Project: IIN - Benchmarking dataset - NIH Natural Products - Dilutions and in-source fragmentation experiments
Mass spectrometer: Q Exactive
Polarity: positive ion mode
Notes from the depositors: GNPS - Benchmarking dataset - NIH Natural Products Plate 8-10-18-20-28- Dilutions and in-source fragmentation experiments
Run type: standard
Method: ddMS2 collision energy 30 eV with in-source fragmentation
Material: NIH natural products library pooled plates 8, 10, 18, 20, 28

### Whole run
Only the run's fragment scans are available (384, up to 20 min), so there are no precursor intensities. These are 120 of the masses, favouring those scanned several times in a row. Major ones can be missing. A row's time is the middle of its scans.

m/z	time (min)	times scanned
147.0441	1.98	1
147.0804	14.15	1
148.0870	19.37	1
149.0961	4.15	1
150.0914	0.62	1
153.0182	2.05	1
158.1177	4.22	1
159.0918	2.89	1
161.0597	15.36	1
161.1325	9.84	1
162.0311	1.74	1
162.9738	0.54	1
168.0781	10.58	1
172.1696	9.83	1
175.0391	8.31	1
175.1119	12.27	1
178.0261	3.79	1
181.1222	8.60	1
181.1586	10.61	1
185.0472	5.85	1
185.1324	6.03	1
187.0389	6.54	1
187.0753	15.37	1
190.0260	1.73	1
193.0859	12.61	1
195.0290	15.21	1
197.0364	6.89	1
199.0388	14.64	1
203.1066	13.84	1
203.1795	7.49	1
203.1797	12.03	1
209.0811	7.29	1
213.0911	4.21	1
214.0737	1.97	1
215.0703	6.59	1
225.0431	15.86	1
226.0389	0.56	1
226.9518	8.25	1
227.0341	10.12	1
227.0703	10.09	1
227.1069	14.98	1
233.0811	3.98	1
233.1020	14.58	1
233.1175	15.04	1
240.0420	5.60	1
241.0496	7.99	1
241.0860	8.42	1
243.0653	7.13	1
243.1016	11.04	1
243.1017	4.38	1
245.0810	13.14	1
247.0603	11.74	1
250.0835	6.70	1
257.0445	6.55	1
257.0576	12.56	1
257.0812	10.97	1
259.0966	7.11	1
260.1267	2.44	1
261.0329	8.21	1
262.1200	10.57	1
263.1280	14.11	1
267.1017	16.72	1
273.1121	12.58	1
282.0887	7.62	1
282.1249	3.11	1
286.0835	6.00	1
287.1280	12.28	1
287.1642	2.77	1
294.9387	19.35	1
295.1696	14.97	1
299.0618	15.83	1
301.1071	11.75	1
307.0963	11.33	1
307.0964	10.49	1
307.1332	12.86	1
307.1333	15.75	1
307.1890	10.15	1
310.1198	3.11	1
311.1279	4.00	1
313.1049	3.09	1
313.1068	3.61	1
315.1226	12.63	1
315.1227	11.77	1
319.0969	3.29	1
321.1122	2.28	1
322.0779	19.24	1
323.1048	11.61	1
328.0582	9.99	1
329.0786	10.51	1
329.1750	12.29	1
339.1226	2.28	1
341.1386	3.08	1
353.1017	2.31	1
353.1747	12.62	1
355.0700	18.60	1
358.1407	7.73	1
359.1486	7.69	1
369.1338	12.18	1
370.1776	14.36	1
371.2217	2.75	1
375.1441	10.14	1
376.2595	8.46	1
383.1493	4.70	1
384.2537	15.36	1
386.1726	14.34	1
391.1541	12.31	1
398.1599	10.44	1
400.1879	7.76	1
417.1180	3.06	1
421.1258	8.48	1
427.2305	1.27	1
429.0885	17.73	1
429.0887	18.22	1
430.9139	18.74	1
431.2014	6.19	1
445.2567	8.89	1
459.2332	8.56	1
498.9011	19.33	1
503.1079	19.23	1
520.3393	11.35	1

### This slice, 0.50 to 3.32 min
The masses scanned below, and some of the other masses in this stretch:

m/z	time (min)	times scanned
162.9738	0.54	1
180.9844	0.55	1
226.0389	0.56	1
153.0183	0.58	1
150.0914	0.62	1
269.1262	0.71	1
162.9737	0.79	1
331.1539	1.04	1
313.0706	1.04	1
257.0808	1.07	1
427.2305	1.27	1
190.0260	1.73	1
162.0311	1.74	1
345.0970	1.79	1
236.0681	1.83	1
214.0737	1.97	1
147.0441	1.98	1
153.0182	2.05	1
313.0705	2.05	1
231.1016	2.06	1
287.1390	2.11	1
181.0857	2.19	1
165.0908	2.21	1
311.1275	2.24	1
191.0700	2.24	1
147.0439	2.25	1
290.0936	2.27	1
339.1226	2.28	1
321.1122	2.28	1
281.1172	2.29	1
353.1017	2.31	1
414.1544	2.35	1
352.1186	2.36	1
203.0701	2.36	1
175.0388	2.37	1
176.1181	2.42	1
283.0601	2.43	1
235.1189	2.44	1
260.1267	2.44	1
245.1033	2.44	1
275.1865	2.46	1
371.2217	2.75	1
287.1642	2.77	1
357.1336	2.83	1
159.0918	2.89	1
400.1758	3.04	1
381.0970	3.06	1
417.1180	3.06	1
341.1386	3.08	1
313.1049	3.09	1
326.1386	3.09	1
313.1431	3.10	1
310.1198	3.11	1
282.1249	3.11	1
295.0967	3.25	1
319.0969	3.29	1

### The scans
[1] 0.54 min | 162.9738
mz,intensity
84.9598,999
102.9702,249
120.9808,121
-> Reads as inorganic or metal-containing ion.

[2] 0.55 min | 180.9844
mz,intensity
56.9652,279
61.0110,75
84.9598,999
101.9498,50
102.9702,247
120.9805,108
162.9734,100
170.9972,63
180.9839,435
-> Reads as inorganic or metal-containing ion.

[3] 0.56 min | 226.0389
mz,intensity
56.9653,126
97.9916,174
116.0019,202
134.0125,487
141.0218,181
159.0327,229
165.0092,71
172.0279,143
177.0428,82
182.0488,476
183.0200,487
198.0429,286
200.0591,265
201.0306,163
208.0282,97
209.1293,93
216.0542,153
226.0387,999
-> Neutral losses: H2O to 208.0282, CO to 198.0429, CO2 to 182.0488.

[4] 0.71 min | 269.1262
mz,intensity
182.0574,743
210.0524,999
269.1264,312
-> Likely formula C14H18N2O2 ([M+Na]+, ion C14H18N2NaO2+).
Candidates for C14H18N2O2 [M+Na]+, with the chance of each: Quinterenol, CC(C)NCC(O)c1ccc(O)c2ncccc12: 0.18 | other: 0.82
Assigned peaks: m/z 269.1264 C14H18N2NaO2+ (precursor) | m/z 210.0524 C11H9NNaO2+ loss of C3H9N | m/z 182.0574 C10H9NNaO+ loss of C4H9NO

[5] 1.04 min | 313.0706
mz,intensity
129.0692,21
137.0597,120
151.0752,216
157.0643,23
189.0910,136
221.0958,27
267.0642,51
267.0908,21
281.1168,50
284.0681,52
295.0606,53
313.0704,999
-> Composition C17H13O6+; not identified further.

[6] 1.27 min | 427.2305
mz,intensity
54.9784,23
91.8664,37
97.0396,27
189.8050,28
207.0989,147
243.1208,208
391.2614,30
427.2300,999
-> Tentative composition C20H36NaO8+.
Assigned peaks: m/z 427.2300 C20H36NaO8+ (precursor) | m/z 243.1208 C10H20NaO5+ | m/z 207.0989 C10H16NaO3+ | m/z 54.9784 NaO2+

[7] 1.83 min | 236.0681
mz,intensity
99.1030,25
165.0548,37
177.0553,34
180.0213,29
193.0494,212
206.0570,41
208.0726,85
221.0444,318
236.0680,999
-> Neutral losses: CO to 208.0726, CH2O to 206.0570. Candidate ion formulas, none certain: C8H15NO5P+ 0.61. Top candidate: [M+H]+ of C8H14NO5P. Under C8H15NO5P+: fragments: 208.0726 C7H15NO4P+, 206.0570 C7H13NO4P+.

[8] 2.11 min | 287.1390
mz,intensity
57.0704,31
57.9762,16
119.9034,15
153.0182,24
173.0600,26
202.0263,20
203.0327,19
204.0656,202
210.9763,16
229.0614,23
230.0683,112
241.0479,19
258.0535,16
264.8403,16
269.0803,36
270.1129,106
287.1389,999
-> Likely formula C16H18N2O3 ([M+H]+, ion C16H19N2O3+).
Candidates for C16H18N2O3 [M+H]+, with the chance of each: Quinolactacin C, CCC(C)C1(O)NC(=O)c2c1n(C)c1ccccc1c2=O: 0.08 | Quinolactacin D1/D2, CC(C)CC1(O)NC(=O)c2c1n(C)c1ccccc1c2=O: 0.05 | other: 0.87
Assigned peaks: m/z 287.1389 C16H19N2O3+ (precursor) | m/z 270.1129 C16H16NO3+ loss of NH3 | m/z 230.0683 C12H10N2O3+• | m/z 229.0614 C12H9N2O3+ loss of C4H10 | m/z 204.0656 C11H10NO3+ loss of C5H9N | m/z 173.0600 C11H9O2+ | m/z 57.0704 C4H9+

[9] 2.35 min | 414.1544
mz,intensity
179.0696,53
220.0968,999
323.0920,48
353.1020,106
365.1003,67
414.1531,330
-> Level 2: Noscapine | C22H23NO7 | [M+H]+ | COc1ccc2c(c1OC)C(=O)OC2C1c2c(cc3c(c2OC)OCO3)CCN1C No standard was run, so an isomer is possible. Class: Phthalide isoquinolines.
Assigned peaks: m/z 414.1531 C22H24NO7+ (precursor) | m/z 353.1020 C20H17O6+ loss of C2H7NO | m/z 323.0920 C19H15O5+ loss of C3H9NO2 | m/z 220.0968 C12H14NO3+ from *C1c2c(cc3c(c2OC)OCO3)CCN1C | m/z 179.0696 C10H11O3+

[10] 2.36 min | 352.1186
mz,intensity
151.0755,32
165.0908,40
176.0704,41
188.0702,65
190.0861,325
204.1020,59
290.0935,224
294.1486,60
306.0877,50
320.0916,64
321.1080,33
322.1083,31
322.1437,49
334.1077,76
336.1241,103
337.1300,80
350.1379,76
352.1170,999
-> Tentative composition C20H18NO5+. This scan alone may not settle the call.
Assigned peaks: m/z 352.1170 C20H18NO5+ (precursor) | m/z 334.1077 C20H16NO4+ loss of H2O | m/z 322.1083 C19H16NO4+ loss of CH2O | m/z 320.0916 C19H14NO4+ loss of CH4O | m/z 306.0877 C19H14O4+• | m/z 290.0935 C19H14O3+• | m/z 204.1020 C12H14NO2+ | m/z 190.0861 C11H12NO2+ | m/z 188.0702 C11H10NO2+ | m/z 176.0704 C10H10NO2+ | m/z 165.0908 C10H13O2+ | m/z 151.0755 C9H11O2+

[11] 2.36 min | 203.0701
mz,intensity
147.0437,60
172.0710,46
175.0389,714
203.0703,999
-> Tentative composition C12H11O3+. The call may need more than this one scan.
Candidates for C12H10O3 [M+H]+, with the chance of each: 7-hydroxy-8-prop-2-enylchromen-2-one, C=CCc1c(O)ccc2ccc(=O)oc12: 0.22 | 8-methyl-8,9-dihydrofuro[2,3-h]chromen-2-one, CC1Cc2c(ccc3ccc(=O)oc23)O1: 0.04 | 6-hydroxy-5-prop-2-enylchromen-4-one, C=CCc1c(O)ccc2occc(=O)c12: 0.03 | 6-hydroxy-5-prop-2-enylchromen-2-one, C=CCc1c(O)ccc2oc(=O)ccc12: 0.03 | 7-allyloxycoumarin, C=CCOc1ccc2ccc(=O)oc2c1: 0.03 | other: 0.65
Assigned peaks: m/z 203.0703 C12H11O3+ (precursor) | m/z 175.0389 C10H7O3+ loss of C2H4 | m/z 147.0437 C9H7O2+ loss of C3H4O

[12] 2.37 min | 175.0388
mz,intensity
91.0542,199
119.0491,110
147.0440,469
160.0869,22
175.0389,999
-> Composition C10H7O3+; not identified further.
Assigned peaks: m/z 175.0389 C10H7O3+ (precursor) | m/z 147.0440 C9H7O2+ loss of CO | m/z 119.0491 C8H7O+ loss of C2O2 | m/z 91.0542 C7H7+ loss of C3O3

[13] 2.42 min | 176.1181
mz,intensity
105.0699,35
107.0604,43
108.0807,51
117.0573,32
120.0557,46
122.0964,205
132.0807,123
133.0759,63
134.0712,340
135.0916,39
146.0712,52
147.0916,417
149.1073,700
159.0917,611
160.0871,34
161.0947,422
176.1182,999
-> Composition C10H14N3+; not identified further.
Assigned peaks: m/z 176.1182 C10H14N3+ (precursor) | m/z 161.0947 C9H11N3+• | m/z 160.0871 C9H10N3+ loss of CH4 | m/z 159.0917 C10H11N2+ loss of NH3 | m/z 149.1073 C9H13N2+ loss of HCN | m/z 147.0916 C9H11N2+ loss of CH3N | m/z 146.0712 C8H8N3+ loss of C2H6 | m/z 135.0916 C8H11N2+ loss of C2H3N | m/z 134.0712 C7H8N3+ loss of C3H6 | m/z 133.0759 C8H9N2+ loss of C2H5N | m/z 132.0807 C9H10N+ loss of CH4N2 | m/z 122.0964 C8H12N+ loss of C2H2N2 | m/z 120.0557 C6H6N3+ loss of C4H8 | m/z 108.0807 C7H10N+ loss of C3H4N2 | m/z 107.0604 C6H7N2+ loss of C4H7N | m/z 105.0699 C8H9+ loss of C2H5N3

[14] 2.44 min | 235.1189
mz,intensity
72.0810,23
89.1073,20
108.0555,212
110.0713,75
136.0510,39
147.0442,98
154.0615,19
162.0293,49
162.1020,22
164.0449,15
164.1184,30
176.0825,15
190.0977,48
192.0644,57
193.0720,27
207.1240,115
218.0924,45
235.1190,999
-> Composition C11H15N4O2+; not identified further. Class: Carboxylic acids and derivatives.
Assigned peaks: m/z 235.1190 C11H15N4O2+ (precursor) | m/z 218.0924 C11H12N3O2+ loss of NH3 | m/z 207.1240 C10H15N4O+ loss of CO | m/z 193.0720 C8H9N4O2+ loss of C3H6 | m/z 192.0644 C8H8N4O2+• | m/z 190.0977 C10H12N3O+ loss of CH3NO | m/z 176.0825 C9H10N3O+ loss of C2H5NO | m/z 164.1184 C9H14N3+ loss of C2HNO2 | m/z 164.0449 C7H6N3O2+ loss of C4H9N | m/z 162.1020 C9H12N3+ loss of C2H3NO2 | m/z 162.0293 C7H4N3O2+ loss of C4H11N | m/z 154.0615 C6H8N3O2+ loss of C5H7N | m/z 147.0442 C9H7O2+ loss of C2H8N4 | m/z 136.0510 C6H6N3O+ loss of C5H9NO | m/z 110.0713 C5H8N3+ | m/z 108.0555 C5H6N3+ | m/z 72.0810 C4H10N+

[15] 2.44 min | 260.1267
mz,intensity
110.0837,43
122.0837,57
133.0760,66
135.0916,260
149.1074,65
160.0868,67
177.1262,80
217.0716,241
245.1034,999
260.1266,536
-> Small ions: 149.1074 C9H13N2+, 135.0916 C8H11N2+.

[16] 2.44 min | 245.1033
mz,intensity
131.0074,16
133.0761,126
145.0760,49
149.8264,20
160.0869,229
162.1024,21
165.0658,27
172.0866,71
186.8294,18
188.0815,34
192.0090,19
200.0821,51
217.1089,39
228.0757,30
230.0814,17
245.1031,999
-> Composition C12H13N4O2+; not identified further.
Assigned peaks: m/z 245.1031 C12H13N4O2+ (precursor) | m/z 228.0757 C12H10N3O2+ loss of NH3 | m/z 217.1089 C11H13N4O+ loss of CO | m/z 200.0821 C11H10N3O+ loss of CH3NO | m/z 188.0815 C10H10N3O+ loss of C2H3NO | m/z 172.0866 C10H10N3+ loss of C2H3NO2 | m/z 165.0658 C8H9N2O2+ loss of C4H4N2 | m/z 162.1024 C9H12N3+ loss of C3HNO2 | m/z 160.0869 C9H10N3+ loss of C3H3NO2 | m/z 145.0760 C9H9N2+ | m/z 133.0761 C8H9N2+

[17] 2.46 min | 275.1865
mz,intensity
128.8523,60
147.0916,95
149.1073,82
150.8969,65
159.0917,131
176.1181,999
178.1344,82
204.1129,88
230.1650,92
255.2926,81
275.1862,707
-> Likely formula C15H22N4O ([M+H]+, ion C15H23N4O+). Class: Carboxylic acids and derivatives.
Assigned peaks: m/z 275.1862 C15H23N4O+ (precursor) | m/z 230.1650 C14H20N3+ loss of CH3NO | m/z 204.1129 C11H14N3O+ loss of C4H9N | m/z 178.1344 C10H16N3+ loss of C5H7NO | m/z 176.1181 C10H14N3+ loss of C5H9NO | m/z 159.0917 C10H11N2+ | m/z 149.1073 C9H13N2+ | m/z 147.0916 C9H11N2+

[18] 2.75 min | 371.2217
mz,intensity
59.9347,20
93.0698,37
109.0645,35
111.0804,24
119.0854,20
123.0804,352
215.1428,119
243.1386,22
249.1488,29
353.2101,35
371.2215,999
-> Composition C23H31O4+; not identified further.
Assigned peaks: m/z 371.2215 C23H31O4+ (precursor) | m/z 353.2101 C23H29O3+ loss of H2O | m/z 249.1488 C15H21O3+ | m/z 243.1386 C16H19O2+ | m/z 215.1428 C15H19O+ | m/z 123.0804 C8H11O+ | m/z 119.0854 C9H11+ | m/z 111.0804 C7H11O+ | m/z 109.0645 C7H9O+ | m/z 93.0698 C7H9+

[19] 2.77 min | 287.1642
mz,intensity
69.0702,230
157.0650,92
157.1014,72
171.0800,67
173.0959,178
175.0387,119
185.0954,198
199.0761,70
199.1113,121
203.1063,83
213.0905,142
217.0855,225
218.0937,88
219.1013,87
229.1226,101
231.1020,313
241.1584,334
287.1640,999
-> Composition C18H23O3+; not identified further.
Assigned peaks: m/z 287.1640 C18H23O3+ (precursor) | m/z 241.1584 C17H21O+ loss of CH2O2 | m/z 231.1020 C14H15O3+ loss of C4H8 | m/z 229.1226 C15H17O2+ loss of C3H6O | m/z 219.1013 C13H15O3+ loss of C5H8 | m/z 218.0937 C13H14O3+• | m/z 217.0855 C13H13O3+ loss of C5H10 | m/z 213.0905 C14H13O2+ loss of C4H10O | m/z 203.1063 C13H15O2+ loss of C5H8O | m/z 199.1113 C14H15O+ loss of C4H8O2 | m/z 199.0761 C13H11O2+ loss of C5H12O | m/z 185.0954 C13H13O+ | m/z 175.0387 C10H7O3+ | m/z 173.0959 C12H13O+ | m/z 171.0800 C12H11O+ | m/z 157.1014 C12H13+ | m/z 157.0650 C11H9O+ | m/z 69.0702 C5H9+

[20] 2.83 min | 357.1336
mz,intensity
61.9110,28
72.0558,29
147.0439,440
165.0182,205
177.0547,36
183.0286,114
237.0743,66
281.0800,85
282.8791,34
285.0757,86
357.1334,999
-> Level 3: C20H20O6 | [M+H]+ | CC(C)(O)C1Oc2cc3c(cc2C1O)C(=O)CC(c1ccc(O)cc1)O3 or isomer. Compound class: Phenylpropanoids and polyketides > Flavonoids.
Assigned peaks: m/z 357.1334 C20H21O6+ (precursor) | m/z 285.0757 C16H13O5+ loss of C4H8O | m/z 281.0800 C17H13O4+ loss of C3H8O2 | m/z 183.0286 C8H7O5+ | m/z 177.0547 C10H9O3+ | m/z 165.0182 C8H5O4+ | m/z 147.0439 C9H7O2+

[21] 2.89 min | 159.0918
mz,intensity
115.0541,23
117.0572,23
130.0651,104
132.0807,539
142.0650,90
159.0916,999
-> Likely formula C10H10N2 ([M+H]+, ion C10H11N2+).
Candidates for C10H10N2 [M+H]+, with the chance of each: 1,2,3,4-tetrahydropyrrolo[2,3-b]indole, c1ccc2c3c([nH]c2c1)NCC3: 0.15 | other: 0.85
Assigned peaks: m/z 159.0916 C10H11N2+ (precursor) | m/z 142.0650 C10H8N+ loss of NH3 | m/z 132.0807 C9H10N+ loss of HCN | m/z 130.0651 C9H8N+ loss of CH3N | m/z 115.0541 C9H7+ loss of CH4N2

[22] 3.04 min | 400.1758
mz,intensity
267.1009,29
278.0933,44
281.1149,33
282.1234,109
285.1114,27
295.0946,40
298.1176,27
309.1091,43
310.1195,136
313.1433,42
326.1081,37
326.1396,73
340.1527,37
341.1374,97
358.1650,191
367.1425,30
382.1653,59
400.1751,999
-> Putatively Colchicine (C22H25NO6, [M+H]+): COc1cc2c(c(OC)c1OC)-c1ccc(OC)c(=O)cc1C(NC(C)=O)CC2.
Assigned peaks: m/z 400.1751 C22H26NO6+ (precursor) | m/z 382.1653 C22H24NO5+ loss of H2O | m/z 367.1425 C21H21NO5+• | m/z 358.1650 C20H24NO5+ loss of C2H2O | m/z 341.1374 C20H21O5+ from *C1CCc2cc(OC)c(OC)c(OC)c2-c2ccc(OC)c(=O)cc21 | m/z 326.1396 C19H20NO4+ loss of C3H6O2 | m/z 313.1433 C19H21O4+ loss of C3H5NO2 | m/z 310.1195 C19H18O4+• | m/z 285.1114 C17H17O4+ | m/z 278.0933 C18H14O3+• | m/z 267.1009 C17H15O3+

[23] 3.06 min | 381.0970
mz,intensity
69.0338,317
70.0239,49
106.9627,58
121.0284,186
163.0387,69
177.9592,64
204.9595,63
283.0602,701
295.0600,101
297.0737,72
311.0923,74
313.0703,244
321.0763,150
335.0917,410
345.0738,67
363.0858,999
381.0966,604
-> Composition C21H17O7+; not identified further.
Assigned peaks: m/z 381.0966 C21H17O7+ (precursor) | m/z 363.0858 C21H15O6+ loss of H2O | m/z 335.0917 C20H15O5+ loss of CH2O2 | m/z 321.0763 C19H13O5+ loss of C2H4O2 | m/z 313.0703 C17H13O6+ loss of C4H4O | m/z 311.0923 C18H15O5+ loss of C3H2O2 | m/z 295.0600 C17H11O5+ loss of C4H6O2 | m/z 283.0602 C16H11O5+ loss of C5H6O2 | m/z 163.0387 C9H7O3+ | m/z 121.0284 C7H5O2+ | m/z 69.0338 C4H5O+

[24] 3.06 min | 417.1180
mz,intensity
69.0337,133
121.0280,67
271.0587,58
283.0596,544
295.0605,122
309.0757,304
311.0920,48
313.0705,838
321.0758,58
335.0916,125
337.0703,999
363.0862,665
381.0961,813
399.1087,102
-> Tentatively CC1OC(c2c(O)cc3oc(-c4ccc(O)cc4)cc(=O)c3c2O)C(O)C(O)C1O or a related isomer (C21H20O9, [M+H]+). Class: Flavonoids.
Candidates for C21H20O9 [M+H]+, with the chance of each: CC1OC(c2c(O)cc3oc(-c4ccc(O)cc4)cc(=O)c3c2O)C(O)C(O)C1O: 0.35 | other: 0.65
Assigned peaks: m/z 399.1087 C21H19O8+ loss of H2O | m/z 381.0961 C21H17O7+ loss of 2 H2O | m/z 363.0862 C21H15O6+ loss of 3 H2O | m/z 337.0703 C19H13O6+ | m/z 335.0916 C20H15O5+ | m/z 321.0758 C19H13O5+ | m/z 313.0705 C17H13O6+ | m/z 311.0920 C18H15O5+ | m/z 309.0757 C18H13O5+ | m/z 295.0605 C17H11O5+ | m/z 283.0596 C16H11O5+ | m/z 121.0280 C7H5O2+ | m/z 69.0337 C4H5O+

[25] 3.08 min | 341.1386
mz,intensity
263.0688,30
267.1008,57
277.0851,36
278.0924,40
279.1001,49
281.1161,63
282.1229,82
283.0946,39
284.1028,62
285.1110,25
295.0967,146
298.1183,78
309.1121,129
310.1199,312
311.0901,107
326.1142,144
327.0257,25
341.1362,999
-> Neutral losses: CH4O to 309.1121, C2H6O to 295.0967. Candidate ion formulas, none certain: C20H21O5+ 0.86. Under C20H21O5+: peaks explained: 309.1121 C19H17O4+, 295.0967 C18H15O4+, 277.0851 C18H13O3+, 267.1008 C17H15O3+.

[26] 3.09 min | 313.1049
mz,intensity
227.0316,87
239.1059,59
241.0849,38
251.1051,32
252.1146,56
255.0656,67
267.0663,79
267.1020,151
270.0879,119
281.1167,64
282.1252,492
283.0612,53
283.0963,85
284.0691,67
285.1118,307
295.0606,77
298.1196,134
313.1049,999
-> Tentative composition C16H18NaO5+. This scan alone may not settle the call.

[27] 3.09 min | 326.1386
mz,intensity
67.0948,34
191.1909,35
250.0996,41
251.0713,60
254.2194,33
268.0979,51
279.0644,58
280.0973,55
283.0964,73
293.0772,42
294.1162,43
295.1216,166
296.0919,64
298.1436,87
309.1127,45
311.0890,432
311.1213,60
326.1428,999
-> Neutral losses: NH3 to 309.1127, CO to 298.1436, C2H6O to 280.0973.

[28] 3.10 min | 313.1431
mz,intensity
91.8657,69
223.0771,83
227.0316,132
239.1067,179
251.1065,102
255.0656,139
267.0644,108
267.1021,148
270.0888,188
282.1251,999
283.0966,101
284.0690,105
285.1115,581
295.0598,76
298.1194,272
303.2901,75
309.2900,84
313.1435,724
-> Composition C19H21O4+; not identified further.
Assigned peaks: m/z 313.1435 C19H21O4+ (precursor) | m/z 298.1194 C18H18O4+• | m/z 285.1115 C17H17O4+ loss of C2H4 | m/z 283.0966 C17H15O4+ loss of C2H6 | m/z 282.1251 C18H18O3+• | m/z 270.0888 C16H14O4+• | m/z 267.1021 C17H15O3+ loss of C2H6O | m/z 255.0656 C15H11O4+ loss of C4H10 | m/z 251.1065 C17H15O2+ loss of C2H6O2 | m/z 239.1067 C16H15O2+ loss of C3H6O2

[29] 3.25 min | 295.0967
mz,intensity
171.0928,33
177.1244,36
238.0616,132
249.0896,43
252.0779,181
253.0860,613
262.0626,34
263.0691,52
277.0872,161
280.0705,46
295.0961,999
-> Likely formula C18H14O4 ([M+H]+, ion C18H15O4+). Class: Anthracenes.
Assigned peaks: m/z 295.0961 C18H15O4+ (precursor) | m/z 253.0860 C16H13O3+ loss of C2H2O | m/z 252.0779 C16H12O3+• | m/z 238.0616 C15H10O3+•

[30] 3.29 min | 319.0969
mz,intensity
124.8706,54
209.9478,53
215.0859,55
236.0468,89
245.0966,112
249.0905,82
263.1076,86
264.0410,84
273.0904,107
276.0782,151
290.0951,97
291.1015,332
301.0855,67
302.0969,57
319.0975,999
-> Composition C20H15O4+; not identified further.
Assigned peaks: m/z 319.0975 C20H15O4+ (precursor) | m/z 301.0855 C20H13O3+ loss of H2O | m/z 291.1015 C19H15O3+ loss of CO | m/z 276.0782 C18H12O3+• | m/z 273.0904 C19H13O2+ loss of CH2O2 | m/z 263.1076 C18H15O2+ loss of C2O2 | m/z 249.0905 C17H13O2+ loss of C3H2O2 | m/z 245.0966 C18H13O+ loss of C2H2O3 | m/z 236.0468 C15H8O3+• | m/z 215.0859 C17H11+

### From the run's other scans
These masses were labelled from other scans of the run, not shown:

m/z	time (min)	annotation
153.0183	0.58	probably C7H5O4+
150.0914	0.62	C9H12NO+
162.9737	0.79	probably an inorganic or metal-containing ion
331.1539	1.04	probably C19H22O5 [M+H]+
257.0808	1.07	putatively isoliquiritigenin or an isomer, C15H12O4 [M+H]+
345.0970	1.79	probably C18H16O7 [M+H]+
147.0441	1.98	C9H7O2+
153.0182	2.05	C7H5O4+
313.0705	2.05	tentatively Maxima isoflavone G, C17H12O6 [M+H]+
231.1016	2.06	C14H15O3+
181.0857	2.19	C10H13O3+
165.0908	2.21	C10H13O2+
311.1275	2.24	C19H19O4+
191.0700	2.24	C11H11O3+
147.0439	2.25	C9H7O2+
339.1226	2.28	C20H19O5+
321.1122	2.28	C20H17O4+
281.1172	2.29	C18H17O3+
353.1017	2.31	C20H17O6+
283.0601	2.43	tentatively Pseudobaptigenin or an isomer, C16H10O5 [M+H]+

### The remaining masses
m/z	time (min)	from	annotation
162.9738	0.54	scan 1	probably an inorganic or metal-containing ion
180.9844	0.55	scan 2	probably an inorganic or metal-containing ion
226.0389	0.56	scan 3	no label
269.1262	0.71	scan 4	probably C14H18N2O2 [M+Na]+
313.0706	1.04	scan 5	probably C17H13O6+
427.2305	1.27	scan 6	tentatively C20H36NaO8+
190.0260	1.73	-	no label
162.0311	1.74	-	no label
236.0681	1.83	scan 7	no label
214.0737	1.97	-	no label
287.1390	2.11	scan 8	probably C16H18N2O3 [M+H]+
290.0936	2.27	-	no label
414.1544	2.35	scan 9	putatively Noscapine, C22H23NO7 [M+H]+
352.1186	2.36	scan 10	tentatively C20H18NO5+
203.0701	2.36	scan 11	tentatively C12H11O3+
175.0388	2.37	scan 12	C10H7O3+
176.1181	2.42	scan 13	C10H14N3+
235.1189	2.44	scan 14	C11H15N4O2+
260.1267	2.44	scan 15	no label
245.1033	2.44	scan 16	C12H13N4O2+
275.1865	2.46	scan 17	probably C15H22N4O [M+H]+
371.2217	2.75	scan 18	C23H31O4+
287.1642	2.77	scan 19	C18H23O3+
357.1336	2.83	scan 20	tentatively CC(C)(O)C1Oc2cc3c(cc2C1O)C(=O)CC(c1ccc(O)cc1)O3 or an isomer, C20H20O6 [M+H]+
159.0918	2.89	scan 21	probably C10H10N2 [M+H]+
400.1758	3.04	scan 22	putatively Colchicine, C22H25NO6 [M+H]+
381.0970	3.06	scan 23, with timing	probably [M+H-2H2O]+ of the molecule that gives 417.1180 (C21H20O9)
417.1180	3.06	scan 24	tentatively CC1OC(c2c(O)cc3oc(-c4ccc(O)cc4)cc(=O)c3c2O)C(O)C(O)C1O or an isomer, C21H20O9 [M+H]+
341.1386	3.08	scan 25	no label
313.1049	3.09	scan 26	tentatively C16H18NaO5+
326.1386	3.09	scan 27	no label
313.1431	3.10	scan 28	C19H21O4+
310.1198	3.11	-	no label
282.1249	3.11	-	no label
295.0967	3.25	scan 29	probably C18H14O4 [M+H]+
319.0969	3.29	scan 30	C20H15O4+

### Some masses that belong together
- At 3.06 min, 2 masses probably come from one molecule, tentatively CC1OC(c2c(O)cc3oc(-c4ccc(O)cc4)cc(=O)c3c2O)C(O)C(O)C1O or an isomer (C21H20O9): 417.1180 [M+H]+ and 381.0970 [M+H-2H2O]+.